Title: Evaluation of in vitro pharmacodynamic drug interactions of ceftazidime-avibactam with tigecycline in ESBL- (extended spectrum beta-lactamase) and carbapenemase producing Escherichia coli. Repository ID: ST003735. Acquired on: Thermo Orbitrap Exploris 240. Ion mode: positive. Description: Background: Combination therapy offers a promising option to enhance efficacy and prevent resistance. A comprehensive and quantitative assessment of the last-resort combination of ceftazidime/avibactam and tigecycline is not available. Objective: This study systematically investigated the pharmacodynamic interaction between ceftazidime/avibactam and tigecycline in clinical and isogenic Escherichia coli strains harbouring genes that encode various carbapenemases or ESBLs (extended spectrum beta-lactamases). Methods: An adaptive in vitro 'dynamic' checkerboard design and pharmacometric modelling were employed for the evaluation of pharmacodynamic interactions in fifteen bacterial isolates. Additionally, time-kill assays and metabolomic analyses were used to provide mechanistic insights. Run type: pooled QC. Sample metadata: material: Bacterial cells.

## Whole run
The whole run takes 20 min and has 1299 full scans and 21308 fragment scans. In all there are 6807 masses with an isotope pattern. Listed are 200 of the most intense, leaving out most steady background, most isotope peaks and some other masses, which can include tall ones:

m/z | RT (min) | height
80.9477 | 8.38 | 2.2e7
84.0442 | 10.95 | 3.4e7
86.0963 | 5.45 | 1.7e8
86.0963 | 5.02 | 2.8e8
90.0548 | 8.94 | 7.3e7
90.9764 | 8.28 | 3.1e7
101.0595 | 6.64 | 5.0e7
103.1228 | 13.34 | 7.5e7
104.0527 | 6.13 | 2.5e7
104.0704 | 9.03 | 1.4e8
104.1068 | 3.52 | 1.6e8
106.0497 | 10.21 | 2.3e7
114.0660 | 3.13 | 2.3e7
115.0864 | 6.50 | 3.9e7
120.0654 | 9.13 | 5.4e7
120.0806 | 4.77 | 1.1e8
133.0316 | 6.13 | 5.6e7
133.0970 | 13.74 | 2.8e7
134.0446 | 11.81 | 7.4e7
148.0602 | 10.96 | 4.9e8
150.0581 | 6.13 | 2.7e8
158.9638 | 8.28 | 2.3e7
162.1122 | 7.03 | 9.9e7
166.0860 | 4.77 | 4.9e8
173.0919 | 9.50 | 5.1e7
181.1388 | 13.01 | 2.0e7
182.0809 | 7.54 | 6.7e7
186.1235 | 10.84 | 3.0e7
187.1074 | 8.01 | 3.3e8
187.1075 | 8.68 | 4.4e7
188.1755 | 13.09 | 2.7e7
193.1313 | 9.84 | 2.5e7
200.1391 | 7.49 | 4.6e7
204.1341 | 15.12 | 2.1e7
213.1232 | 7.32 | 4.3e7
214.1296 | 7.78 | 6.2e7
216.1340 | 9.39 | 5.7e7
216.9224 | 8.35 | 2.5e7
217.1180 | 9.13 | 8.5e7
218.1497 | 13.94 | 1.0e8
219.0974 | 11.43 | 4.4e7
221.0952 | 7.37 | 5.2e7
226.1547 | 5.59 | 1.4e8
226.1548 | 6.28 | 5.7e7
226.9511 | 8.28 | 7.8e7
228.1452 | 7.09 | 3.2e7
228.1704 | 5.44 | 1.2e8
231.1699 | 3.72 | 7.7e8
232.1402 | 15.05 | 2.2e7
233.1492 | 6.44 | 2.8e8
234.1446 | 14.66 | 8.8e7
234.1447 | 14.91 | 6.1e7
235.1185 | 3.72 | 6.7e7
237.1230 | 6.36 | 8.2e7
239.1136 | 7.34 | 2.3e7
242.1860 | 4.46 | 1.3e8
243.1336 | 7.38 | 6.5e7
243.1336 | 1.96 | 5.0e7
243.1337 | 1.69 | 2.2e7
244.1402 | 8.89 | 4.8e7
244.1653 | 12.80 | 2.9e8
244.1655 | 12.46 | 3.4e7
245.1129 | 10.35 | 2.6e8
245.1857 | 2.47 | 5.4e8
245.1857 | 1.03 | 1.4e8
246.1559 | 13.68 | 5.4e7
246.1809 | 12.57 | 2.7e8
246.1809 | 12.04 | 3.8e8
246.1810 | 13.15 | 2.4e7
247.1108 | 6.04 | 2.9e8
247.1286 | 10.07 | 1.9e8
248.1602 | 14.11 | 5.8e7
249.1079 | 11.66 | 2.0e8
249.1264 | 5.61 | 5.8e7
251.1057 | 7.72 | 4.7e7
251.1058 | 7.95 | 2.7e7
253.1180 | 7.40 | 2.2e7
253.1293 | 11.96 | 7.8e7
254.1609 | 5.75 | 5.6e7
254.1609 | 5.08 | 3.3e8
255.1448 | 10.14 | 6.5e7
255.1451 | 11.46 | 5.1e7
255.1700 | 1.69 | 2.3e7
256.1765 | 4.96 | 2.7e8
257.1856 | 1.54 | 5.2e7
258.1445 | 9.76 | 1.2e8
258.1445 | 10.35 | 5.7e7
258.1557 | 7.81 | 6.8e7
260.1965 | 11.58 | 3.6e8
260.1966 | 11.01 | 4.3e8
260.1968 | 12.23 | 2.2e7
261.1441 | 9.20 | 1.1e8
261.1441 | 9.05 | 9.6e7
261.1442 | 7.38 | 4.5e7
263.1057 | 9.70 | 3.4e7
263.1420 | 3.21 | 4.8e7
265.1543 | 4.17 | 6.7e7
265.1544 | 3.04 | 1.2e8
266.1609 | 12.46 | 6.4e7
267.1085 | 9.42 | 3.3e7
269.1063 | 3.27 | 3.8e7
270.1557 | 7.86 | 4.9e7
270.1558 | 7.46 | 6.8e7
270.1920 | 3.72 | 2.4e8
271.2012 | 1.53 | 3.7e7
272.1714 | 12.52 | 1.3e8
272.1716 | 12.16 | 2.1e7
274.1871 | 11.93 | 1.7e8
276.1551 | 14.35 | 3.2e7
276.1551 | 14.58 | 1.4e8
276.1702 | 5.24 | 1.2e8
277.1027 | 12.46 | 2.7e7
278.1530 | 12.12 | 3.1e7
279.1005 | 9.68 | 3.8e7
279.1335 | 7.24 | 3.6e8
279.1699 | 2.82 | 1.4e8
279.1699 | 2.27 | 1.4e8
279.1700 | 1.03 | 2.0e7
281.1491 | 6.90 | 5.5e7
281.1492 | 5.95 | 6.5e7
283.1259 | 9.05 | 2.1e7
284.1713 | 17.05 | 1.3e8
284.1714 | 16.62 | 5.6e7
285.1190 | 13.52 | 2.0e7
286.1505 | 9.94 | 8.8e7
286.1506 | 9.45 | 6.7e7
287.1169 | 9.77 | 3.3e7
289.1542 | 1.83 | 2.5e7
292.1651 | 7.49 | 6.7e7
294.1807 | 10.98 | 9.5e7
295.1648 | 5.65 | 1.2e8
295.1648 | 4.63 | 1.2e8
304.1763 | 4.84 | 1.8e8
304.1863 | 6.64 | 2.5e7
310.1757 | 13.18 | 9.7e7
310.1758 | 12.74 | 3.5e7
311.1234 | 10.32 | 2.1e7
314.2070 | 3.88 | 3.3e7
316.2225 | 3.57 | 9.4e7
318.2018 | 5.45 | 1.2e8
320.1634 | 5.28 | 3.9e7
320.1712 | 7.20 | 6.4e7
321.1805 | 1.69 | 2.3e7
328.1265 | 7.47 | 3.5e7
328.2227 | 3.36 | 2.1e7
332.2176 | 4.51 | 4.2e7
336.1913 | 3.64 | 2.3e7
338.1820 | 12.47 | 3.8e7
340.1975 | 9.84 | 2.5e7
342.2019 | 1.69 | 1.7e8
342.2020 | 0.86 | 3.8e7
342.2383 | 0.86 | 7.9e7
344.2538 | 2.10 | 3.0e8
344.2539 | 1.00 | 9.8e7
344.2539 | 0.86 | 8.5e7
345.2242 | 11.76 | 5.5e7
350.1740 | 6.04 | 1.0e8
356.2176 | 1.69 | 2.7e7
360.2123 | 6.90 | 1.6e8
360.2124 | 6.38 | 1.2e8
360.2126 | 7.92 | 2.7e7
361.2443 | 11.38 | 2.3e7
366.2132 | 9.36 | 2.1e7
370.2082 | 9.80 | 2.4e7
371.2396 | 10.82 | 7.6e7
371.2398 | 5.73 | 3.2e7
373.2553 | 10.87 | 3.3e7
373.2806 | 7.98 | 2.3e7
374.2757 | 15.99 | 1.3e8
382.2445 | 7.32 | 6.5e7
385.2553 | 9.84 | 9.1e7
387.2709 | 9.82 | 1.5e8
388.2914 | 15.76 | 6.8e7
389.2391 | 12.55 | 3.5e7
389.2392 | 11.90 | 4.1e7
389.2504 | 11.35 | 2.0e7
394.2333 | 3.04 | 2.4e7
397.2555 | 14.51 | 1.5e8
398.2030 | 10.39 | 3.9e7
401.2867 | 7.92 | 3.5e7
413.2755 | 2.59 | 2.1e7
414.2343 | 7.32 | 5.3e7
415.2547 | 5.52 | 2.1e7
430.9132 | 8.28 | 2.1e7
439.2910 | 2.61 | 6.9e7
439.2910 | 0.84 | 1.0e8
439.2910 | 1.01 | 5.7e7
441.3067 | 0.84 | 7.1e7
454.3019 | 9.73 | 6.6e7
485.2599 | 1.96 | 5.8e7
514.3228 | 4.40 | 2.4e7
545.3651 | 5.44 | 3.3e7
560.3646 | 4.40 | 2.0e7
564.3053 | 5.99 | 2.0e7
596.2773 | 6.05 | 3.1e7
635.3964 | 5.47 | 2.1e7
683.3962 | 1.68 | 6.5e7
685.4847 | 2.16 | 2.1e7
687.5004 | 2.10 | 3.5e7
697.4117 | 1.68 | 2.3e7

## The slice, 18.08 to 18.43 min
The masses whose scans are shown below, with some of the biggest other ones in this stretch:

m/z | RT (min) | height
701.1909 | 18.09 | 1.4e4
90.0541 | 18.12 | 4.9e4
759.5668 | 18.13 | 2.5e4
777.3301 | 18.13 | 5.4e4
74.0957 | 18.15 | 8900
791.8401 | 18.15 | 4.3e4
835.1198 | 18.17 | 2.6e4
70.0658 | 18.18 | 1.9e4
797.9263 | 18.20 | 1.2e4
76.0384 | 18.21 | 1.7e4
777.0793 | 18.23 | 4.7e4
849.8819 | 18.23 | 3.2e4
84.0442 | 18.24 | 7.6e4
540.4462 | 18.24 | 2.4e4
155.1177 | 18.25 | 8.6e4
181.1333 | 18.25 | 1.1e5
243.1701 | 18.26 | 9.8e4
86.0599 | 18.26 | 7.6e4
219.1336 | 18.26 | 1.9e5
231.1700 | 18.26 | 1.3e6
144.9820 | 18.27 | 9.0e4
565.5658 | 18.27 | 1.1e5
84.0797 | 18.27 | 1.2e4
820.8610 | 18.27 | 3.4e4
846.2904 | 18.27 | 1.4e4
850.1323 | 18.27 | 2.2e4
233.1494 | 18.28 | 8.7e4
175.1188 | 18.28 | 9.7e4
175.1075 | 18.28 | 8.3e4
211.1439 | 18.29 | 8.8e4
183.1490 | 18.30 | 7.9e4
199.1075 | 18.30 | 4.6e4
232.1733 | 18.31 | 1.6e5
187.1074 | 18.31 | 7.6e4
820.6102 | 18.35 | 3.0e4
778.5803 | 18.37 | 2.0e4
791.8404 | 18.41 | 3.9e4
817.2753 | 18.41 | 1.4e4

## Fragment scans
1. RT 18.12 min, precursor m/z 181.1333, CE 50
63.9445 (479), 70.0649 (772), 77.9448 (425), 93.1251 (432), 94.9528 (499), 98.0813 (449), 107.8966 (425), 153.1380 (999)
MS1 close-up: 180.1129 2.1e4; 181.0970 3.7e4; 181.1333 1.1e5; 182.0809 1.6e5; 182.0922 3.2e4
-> Best ion formula, uncertain: C10H17N2O+. Much of the strong signal is not assigned to this ion.

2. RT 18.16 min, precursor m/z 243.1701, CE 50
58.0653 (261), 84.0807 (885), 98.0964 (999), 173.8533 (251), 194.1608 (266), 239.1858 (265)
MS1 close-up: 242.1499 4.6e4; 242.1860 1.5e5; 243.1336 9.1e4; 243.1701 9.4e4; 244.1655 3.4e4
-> Best ion formula, uncertain: C12H23N2O3+. (p = 0.90) The spectrum may be mixed.
Peak formulas, by exact mass:
- 58.0653 C3H8N+
- 84.0807 C5H10N+
- 98.0964 C6H12N+

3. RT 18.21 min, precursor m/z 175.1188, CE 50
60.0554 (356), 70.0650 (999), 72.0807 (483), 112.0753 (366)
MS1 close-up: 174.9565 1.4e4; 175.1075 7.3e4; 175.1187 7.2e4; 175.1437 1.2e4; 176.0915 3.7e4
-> Tentatively Arginine, NC(N)=NCCCC(N)C(=O)O or a related isomer (C6H14N4O2, [M+H]+). (p = 0.53) The spectrum may be mixed.
Peak formulas, by exact mass:
- 70.0650 C4H8N+
- 72.0807 C4H10N+
Structure candidates for C6H14N4O2 [M+H]+, most likely first:
- Arginine, NC(N)=NCCCC(N)C(=O)O (0.48)
- not listed (0.52)

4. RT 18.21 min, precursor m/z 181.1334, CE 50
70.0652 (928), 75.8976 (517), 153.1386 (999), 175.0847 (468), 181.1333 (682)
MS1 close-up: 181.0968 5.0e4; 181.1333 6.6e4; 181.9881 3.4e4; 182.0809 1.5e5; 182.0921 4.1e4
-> Ion C10H17N2O+, likely [M+H]+ of C10H16N2O; structure open. (p = 0.73).
Peak formulas, by exact mass:
- 70.0652 C4H8N+
- 153.1386 C9H17N2+
- 181.1333 C10H17N2O+ precursor
Structure candidates for C10H16N2O [M+H]+, most likely first:
- Smipine, O=CN1CCCCC1C1=NCCC1 (0.21)
- 2-(3,4-dihydro-2H-pyrrol-4-yl)piperidine-1-carbaldehyde, O=CN1CCCCC1C1C=NCC1 (0.07)
- not listed (0.72)

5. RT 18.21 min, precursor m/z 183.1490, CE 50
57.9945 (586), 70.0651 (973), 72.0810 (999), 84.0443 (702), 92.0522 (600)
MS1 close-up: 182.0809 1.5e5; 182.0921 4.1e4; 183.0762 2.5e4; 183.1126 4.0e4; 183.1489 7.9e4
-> Ion C10H19N2O+, likely [M+H]+ of C10H18N2O; structure open. (p = 0.80) The spectrum may be mixed.
Peak formulas, by exact mass:
- 70.0651 C4H8N+
- 72.0810 C4H10N+
- 84.0443 C4H6NO+
Structure candidates for C10H18N2O [M+H]+, most likely first:
- 1-methyl-3,6-diazatricyclo[4.3.1.13,8]undecan-9-ol, CC12CN3CCN(CC(C3)C1O)C2 (0.10)
- not listed (0.90)

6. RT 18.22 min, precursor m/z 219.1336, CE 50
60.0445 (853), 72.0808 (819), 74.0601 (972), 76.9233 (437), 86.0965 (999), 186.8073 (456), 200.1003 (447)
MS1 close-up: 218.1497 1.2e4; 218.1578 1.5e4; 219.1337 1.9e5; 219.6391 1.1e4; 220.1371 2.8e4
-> Ion C9H19N2O4+, likely [M+H]+ of C9H18N2O4; structure open. (p = 0.96).
Peak formulas, by exact mass:
- 60.0445 C2H6NO+
- 72.0808 C4H10N+
- 74.0601 C3H8NO+
- 86.0965 C5H12N+
Structure candidates for C9H18N2O4 [M+H]+, most likely first:
- Leu-Ser, CC(C)CC(N)C(=O)NC(CO)C(=O)O (0.06)
- Serylleucine, CC(C)CC(NC(=O)C(N)CO)C(=O)O (0.05)
- isoleucylserine, CCC(C)C(N)C(=O)NC(CO)C(=O)O (0.04)
- valylthreonine, CC(C)C(N)C(=O)NC(C(=O)O)C(C)O (0.03)
- not listed (0.82)

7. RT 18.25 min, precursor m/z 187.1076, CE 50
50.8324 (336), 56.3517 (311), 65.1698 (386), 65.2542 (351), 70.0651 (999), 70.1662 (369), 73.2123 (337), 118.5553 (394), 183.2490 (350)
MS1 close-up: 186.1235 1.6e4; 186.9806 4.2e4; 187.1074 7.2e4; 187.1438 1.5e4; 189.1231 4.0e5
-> Composition C8H15N2O3+; not identified further. This scan alone may not settle the call. Much of the strong signal is not assigned to this ion.

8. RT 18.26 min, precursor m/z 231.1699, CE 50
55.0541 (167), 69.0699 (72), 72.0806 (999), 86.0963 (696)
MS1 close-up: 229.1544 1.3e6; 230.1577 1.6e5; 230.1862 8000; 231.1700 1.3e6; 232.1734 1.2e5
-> Tentatively ValylIsoleucine, CCC(C)C(NC(=O)C(N)C(C)C)C(=O)O or a related isomer (C11H22N2O3, [M+H]+). (p = 0.55). Class: Carboxylic acids and derivatives.
Peak formulas, by exact mass:
- 55.0541 C4H7+
- 69.0699 C5H9+
- 72.0806 C4H10N+
- 86.0963 C5H12N+

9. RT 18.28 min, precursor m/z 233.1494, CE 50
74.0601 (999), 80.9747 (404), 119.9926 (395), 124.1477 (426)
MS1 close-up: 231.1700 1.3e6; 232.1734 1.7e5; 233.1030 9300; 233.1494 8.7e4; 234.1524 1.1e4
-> Composition C10H21N2O4+; not identified further. Much of the strong signal is not assigned to this ion.

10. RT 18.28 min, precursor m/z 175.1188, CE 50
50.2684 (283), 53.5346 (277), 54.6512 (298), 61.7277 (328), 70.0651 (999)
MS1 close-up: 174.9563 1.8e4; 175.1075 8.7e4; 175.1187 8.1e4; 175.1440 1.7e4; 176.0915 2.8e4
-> Composition C6H15N4O2+; not identified further. This scan alone may not settle the call. Much of the strong signal is not assigned to this ion. The spectrum may be mixed.

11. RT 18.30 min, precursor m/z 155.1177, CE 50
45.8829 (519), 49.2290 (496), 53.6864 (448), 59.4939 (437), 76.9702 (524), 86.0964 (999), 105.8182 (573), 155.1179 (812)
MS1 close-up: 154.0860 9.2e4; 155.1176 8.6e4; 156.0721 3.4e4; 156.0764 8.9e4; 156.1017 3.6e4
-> Composition C8H15N2O+; not identified further. This scan alone may not settle the call. Much of the strong signal is not assigned to this ion.

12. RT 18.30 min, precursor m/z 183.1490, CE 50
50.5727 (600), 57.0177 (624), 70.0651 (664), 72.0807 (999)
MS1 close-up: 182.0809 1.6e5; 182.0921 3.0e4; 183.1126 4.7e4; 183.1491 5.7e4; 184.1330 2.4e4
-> Ion C10H19N2O+, likely [M+H]+ of C10H18N2O; structure open. (p = 0.92) The spectrum may be mixed.
Peak formulas, by exact mass:
- 70.0651 C4H8N+
- 72.0807 C4H10N+
Structure candidates for C10H18N2O [M+H]+, most likely first:
- CC(C)C1CC(N(C)C)=CC(=O)N1 (0.10)
- not listed (0.90)

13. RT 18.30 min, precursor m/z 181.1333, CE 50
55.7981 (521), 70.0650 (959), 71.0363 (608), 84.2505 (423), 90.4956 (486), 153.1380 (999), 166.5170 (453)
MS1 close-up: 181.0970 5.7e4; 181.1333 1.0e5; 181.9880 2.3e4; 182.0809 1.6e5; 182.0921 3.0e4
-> Ion C10H17N2O+, likely [M+H]+ of C10H16N2O; structure open. (p = 0.79).
Peak formulas, by exact mass:
- 70.0650 C4H8N+
- 153.1380 C9H17N2+
Structure candidates for C10H16N2O [M+H]+, most likely first:
- Smipine, O=CN1CCCCC1C1=NCCC1 (0.21)
- 2-(3,4-dihydro-2H-pyrrol-4-yl)piperidine-1-carbaldehyde, O=CN1CCCCC1C1C=NCC1 (0.04)
- not listed (0.75)

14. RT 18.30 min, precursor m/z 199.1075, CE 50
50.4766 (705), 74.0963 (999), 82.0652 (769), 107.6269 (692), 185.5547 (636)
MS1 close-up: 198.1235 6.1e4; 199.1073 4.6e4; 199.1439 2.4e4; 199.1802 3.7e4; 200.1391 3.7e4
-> Best ion formula, uncertain: C9H15N2O3+. This scan alone may not settle the call. Much of the strong signal is not assigned to this ion. The spectrum may be mixed.

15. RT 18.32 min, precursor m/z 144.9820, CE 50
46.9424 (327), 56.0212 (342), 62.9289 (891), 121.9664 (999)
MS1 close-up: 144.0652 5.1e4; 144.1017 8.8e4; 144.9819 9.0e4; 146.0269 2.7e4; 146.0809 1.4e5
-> Likely inorganic or metal-containing ion. (p = 0.65)

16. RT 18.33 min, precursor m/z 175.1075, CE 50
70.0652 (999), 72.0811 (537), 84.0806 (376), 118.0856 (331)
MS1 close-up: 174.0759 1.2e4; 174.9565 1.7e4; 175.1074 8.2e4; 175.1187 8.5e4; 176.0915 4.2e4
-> Ion C7H15N2O3+, likely [M+H]+ of C7H14N2O3; structure open. (p = 0.88) The spectrum may be mixed.
Peak formulas, by exact mass:
- 70.0652 C4H8N+
- 72.0811 C4H10N+
- 84.0806 C5H10N+
- 118.0856 C5H12NO2+
Structure candidates for C7H14N2O3 [M+H]+, most likely first:
- Gly-Val, CC(C)C(NC(=O)CN)C(=O)O (0.36)
- not listed (0.64)

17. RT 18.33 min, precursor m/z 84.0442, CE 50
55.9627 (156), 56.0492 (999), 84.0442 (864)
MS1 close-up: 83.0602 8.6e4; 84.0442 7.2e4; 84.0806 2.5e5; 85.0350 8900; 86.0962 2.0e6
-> Composition C4H6NO+; not identified further. This scan alone may not settle the call. (p = 0.98) The spectrum may be mixed.
Peak formulas, by exact mass:
- 56.0492 C3H6N+
- 84.0442 C4H6NO+ precursor

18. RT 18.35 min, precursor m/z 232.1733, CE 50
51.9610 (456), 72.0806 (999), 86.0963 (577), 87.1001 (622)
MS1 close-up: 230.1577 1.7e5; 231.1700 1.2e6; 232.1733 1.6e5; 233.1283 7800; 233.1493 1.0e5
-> Tentatively ValylIsoleucine, CCC(C)C(NC(=O)C(N)C(C)C)C(=O)O or a related isomer (C11H22N2O3, [M+H]+). What was isolated is the M+1 isotope of that ion. (p = 0.51)

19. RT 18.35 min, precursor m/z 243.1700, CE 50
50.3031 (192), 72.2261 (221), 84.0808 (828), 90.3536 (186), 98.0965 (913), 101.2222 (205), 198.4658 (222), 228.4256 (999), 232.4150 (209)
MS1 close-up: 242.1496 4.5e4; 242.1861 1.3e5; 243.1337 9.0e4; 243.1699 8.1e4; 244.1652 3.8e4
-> Ion C12H23N2O3+, likely [M+H]+ of C12H22N2O3; structure open. Much of the strong signal is not assigned to this ion. The spectrum may be mixed.

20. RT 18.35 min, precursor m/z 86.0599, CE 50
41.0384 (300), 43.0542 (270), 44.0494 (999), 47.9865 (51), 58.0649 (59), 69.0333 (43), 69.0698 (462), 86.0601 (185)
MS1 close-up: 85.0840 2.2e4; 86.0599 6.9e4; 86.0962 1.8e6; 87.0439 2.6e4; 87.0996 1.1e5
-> Ion C4H8NO+, likely [M+H]+ of C4H7NO; structure open. (p = 0.89) The spectrum may be mixed.
Peak formulas, by exact mass:
- 41.0384 C3H5+
- 43.0542 C3H7+
- 44.0494 C2H6N+
- 58.0649 C3H8N+
- 69.0333 C4H5O+
- 86.0601 C4H8NO+ precursor
Structure candidates for C4H7NO [M+H]+, most likely first:
- pyrrolidin-3-one, O=C1CCNC1 (0.10)
- 2-methylazetidin-3-one, CC1NCC1=O (0.03)
- not listed (0.87)

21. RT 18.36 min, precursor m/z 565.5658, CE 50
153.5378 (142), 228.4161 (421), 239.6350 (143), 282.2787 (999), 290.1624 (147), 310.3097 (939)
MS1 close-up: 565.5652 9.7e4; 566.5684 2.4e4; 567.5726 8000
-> Composition C36H73N2O2+; not identified further. (p = 0.95).
Peak formulas, by exact mass:
- 282.2787 C18H36NO+
- 310.3097 C20H40NO+
Structure candidates for C36H72N2O2 [M+H]+, most likely first:
- N-[2-(hexadecanoylamino)ethyl]octadecanamide, CCCCCCCCCCCCCCCCCC(=O)NCCNC(=O)CCCCCCCCCCCCCCC (0.28)
- N-[4-(hexadecanoylamino)butyl]hexadecanamide, CCCCCCCCCCCCCCCC(=O)NCCCCNC(=O)CCCCCCCCCCCCCCC (0.04)
- not listed (0.68)

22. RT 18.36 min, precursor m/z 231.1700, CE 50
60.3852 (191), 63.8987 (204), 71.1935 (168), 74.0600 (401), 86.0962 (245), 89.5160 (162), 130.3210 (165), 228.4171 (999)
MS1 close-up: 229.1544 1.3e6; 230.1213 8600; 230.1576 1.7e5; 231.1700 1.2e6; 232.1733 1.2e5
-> Ion C11H23N2O3+, likely [M+H]+ of C11H22N2O3; structure open. Much of the strong signal is not assigned to this ion.

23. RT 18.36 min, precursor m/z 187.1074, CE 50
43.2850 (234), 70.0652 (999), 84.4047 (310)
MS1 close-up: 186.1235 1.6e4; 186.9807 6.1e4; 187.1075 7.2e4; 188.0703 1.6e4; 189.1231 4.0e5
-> Ion C8H15N2O3+, likely [M+H]+ of C8H14N2O3; structure open. This scan alone may not settle the call. (p = 0.71) The spectrum may be mixed.
Peak formulas, by exact mass:
- 70.0652 C4H8N+
Structure candidates for C8H14N2O3 [M+H]+, most likely first:
- Alanyl-proline, CC(N)C(=O)N1CCCC1C(=O)O (0.29)
- not listed (0.71)

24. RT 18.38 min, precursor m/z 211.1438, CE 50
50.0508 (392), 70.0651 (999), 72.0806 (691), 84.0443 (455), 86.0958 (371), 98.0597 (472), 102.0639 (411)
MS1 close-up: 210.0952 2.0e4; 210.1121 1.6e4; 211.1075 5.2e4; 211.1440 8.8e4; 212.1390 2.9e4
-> Ion C11H19N2O2+, likely [M+H]+ of C11H18N2O2; structure open. (p = 0.91).
Peak formulas, by exact mass:
- 70.0651 C4H8N+
- 72.0806 C4H10N+
- 84.0443 C4H6NO+
- 86.0958 C5H12N+
- 98.0597 C5H8NO+

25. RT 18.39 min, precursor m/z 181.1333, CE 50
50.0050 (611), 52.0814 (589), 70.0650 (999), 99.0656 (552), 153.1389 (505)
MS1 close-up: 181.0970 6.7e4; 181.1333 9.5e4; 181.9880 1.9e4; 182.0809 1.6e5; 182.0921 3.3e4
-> Ion C10H17N2O+, likely [M+H]+ of C10H16N2O; structure open. Much of the strong signal is not assigned to this ion.

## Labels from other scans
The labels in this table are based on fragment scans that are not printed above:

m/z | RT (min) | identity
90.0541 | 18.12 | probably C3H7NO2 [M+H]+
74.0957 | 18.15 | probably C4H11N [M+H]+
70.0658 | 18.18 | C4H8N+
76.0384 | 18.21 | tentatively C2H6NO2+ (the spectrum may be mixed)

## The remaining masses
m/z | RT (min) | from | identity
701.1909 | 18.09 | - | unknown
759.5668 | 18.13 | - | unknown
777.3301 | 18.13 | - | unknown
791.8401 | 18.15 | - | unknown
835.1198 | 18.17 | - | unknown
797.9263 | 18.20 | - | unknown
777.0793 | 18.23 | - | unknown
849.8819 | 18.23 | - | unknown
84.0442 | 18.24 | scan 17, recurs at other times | probably C4H6NO+ (the spectrum may be mixed) (perhaps background, or a peak's tail)
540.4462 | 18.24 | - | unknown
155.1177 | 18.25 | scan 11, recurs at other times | probably C8H15N2O+ (the spectrum may be mixed) (perhaps background, or a peak's tail)
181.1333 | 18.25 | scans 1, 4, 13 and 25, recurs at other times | probably C10H16N2O [M+H]+ (perhaps background, or a peak's tail)
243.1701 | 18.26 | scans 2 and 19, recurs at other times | probably C12H22N2O3 [M+H]+ (the spectrum may be mixed) (perhaps background, or a peak's tail)
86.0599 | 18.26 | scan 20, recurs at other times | probably C4H7NO [M+H]+ (the spectrum may be mixed) (perhaps background, or a peak's tail)
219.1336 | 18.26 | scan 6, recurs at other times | probably C9H18N2O4 [M+H]+ (perhaps background, or a peak's tail)
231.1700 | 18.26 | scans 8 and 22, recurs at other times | tentatively ValylIsoleucine or an isomer, C11H22N2O3 [M+H]+ (perhaps background, or a peak's tail)
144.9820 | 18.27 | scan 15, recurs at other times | probably an inorganic or metal-containing ion (perhaps background, or a peak's tail)
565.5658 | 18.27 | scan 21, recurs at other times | C36H73N2O2+ (perhaps background, or a peak's tail)
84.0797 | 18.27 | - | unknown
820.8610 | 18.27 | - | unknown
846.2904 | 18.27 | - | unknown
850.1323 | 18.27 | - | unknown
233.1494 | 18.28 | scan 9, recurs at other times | probably C10H21N2O4+ (the spectrum may be mixed) (perhaps background, or a peak's tail)
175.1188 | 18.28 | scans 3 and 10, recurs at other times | tentatively Arginine or an isomer, C6H14N4O2 [M+H]+ (the spectrum may be mixed) (perhaps background, or a peak's tail)
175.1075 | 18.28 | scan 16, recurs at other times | probably C7H14N2O3 [M+H]+ (the spectrum may be mixed) (perhaps background, or a peak's tail)
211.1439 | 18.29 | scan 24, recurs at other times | probably C11H18N2O2 [M+H]+ (perhaps background, or a peak's tail)
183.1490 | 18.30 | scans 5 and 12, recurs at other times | probably C10H18N2O [M+H]+ (the spectrum may be mixed) (perhaps background, or a peak's tail)
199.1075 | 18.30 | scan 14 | tentatively C9H15N2O3+ (the spectrum may be mixed)
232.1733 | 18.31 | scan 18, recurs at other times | perhaps an isotope peak of C11H23N2O3+ (perhaps background, or a peak's tail)
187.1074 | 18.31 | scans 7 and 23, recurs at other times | probably C8H14N2O3 [M+H]+ (the spectrum may be mixed) (perhaps background, or a peak's tail)
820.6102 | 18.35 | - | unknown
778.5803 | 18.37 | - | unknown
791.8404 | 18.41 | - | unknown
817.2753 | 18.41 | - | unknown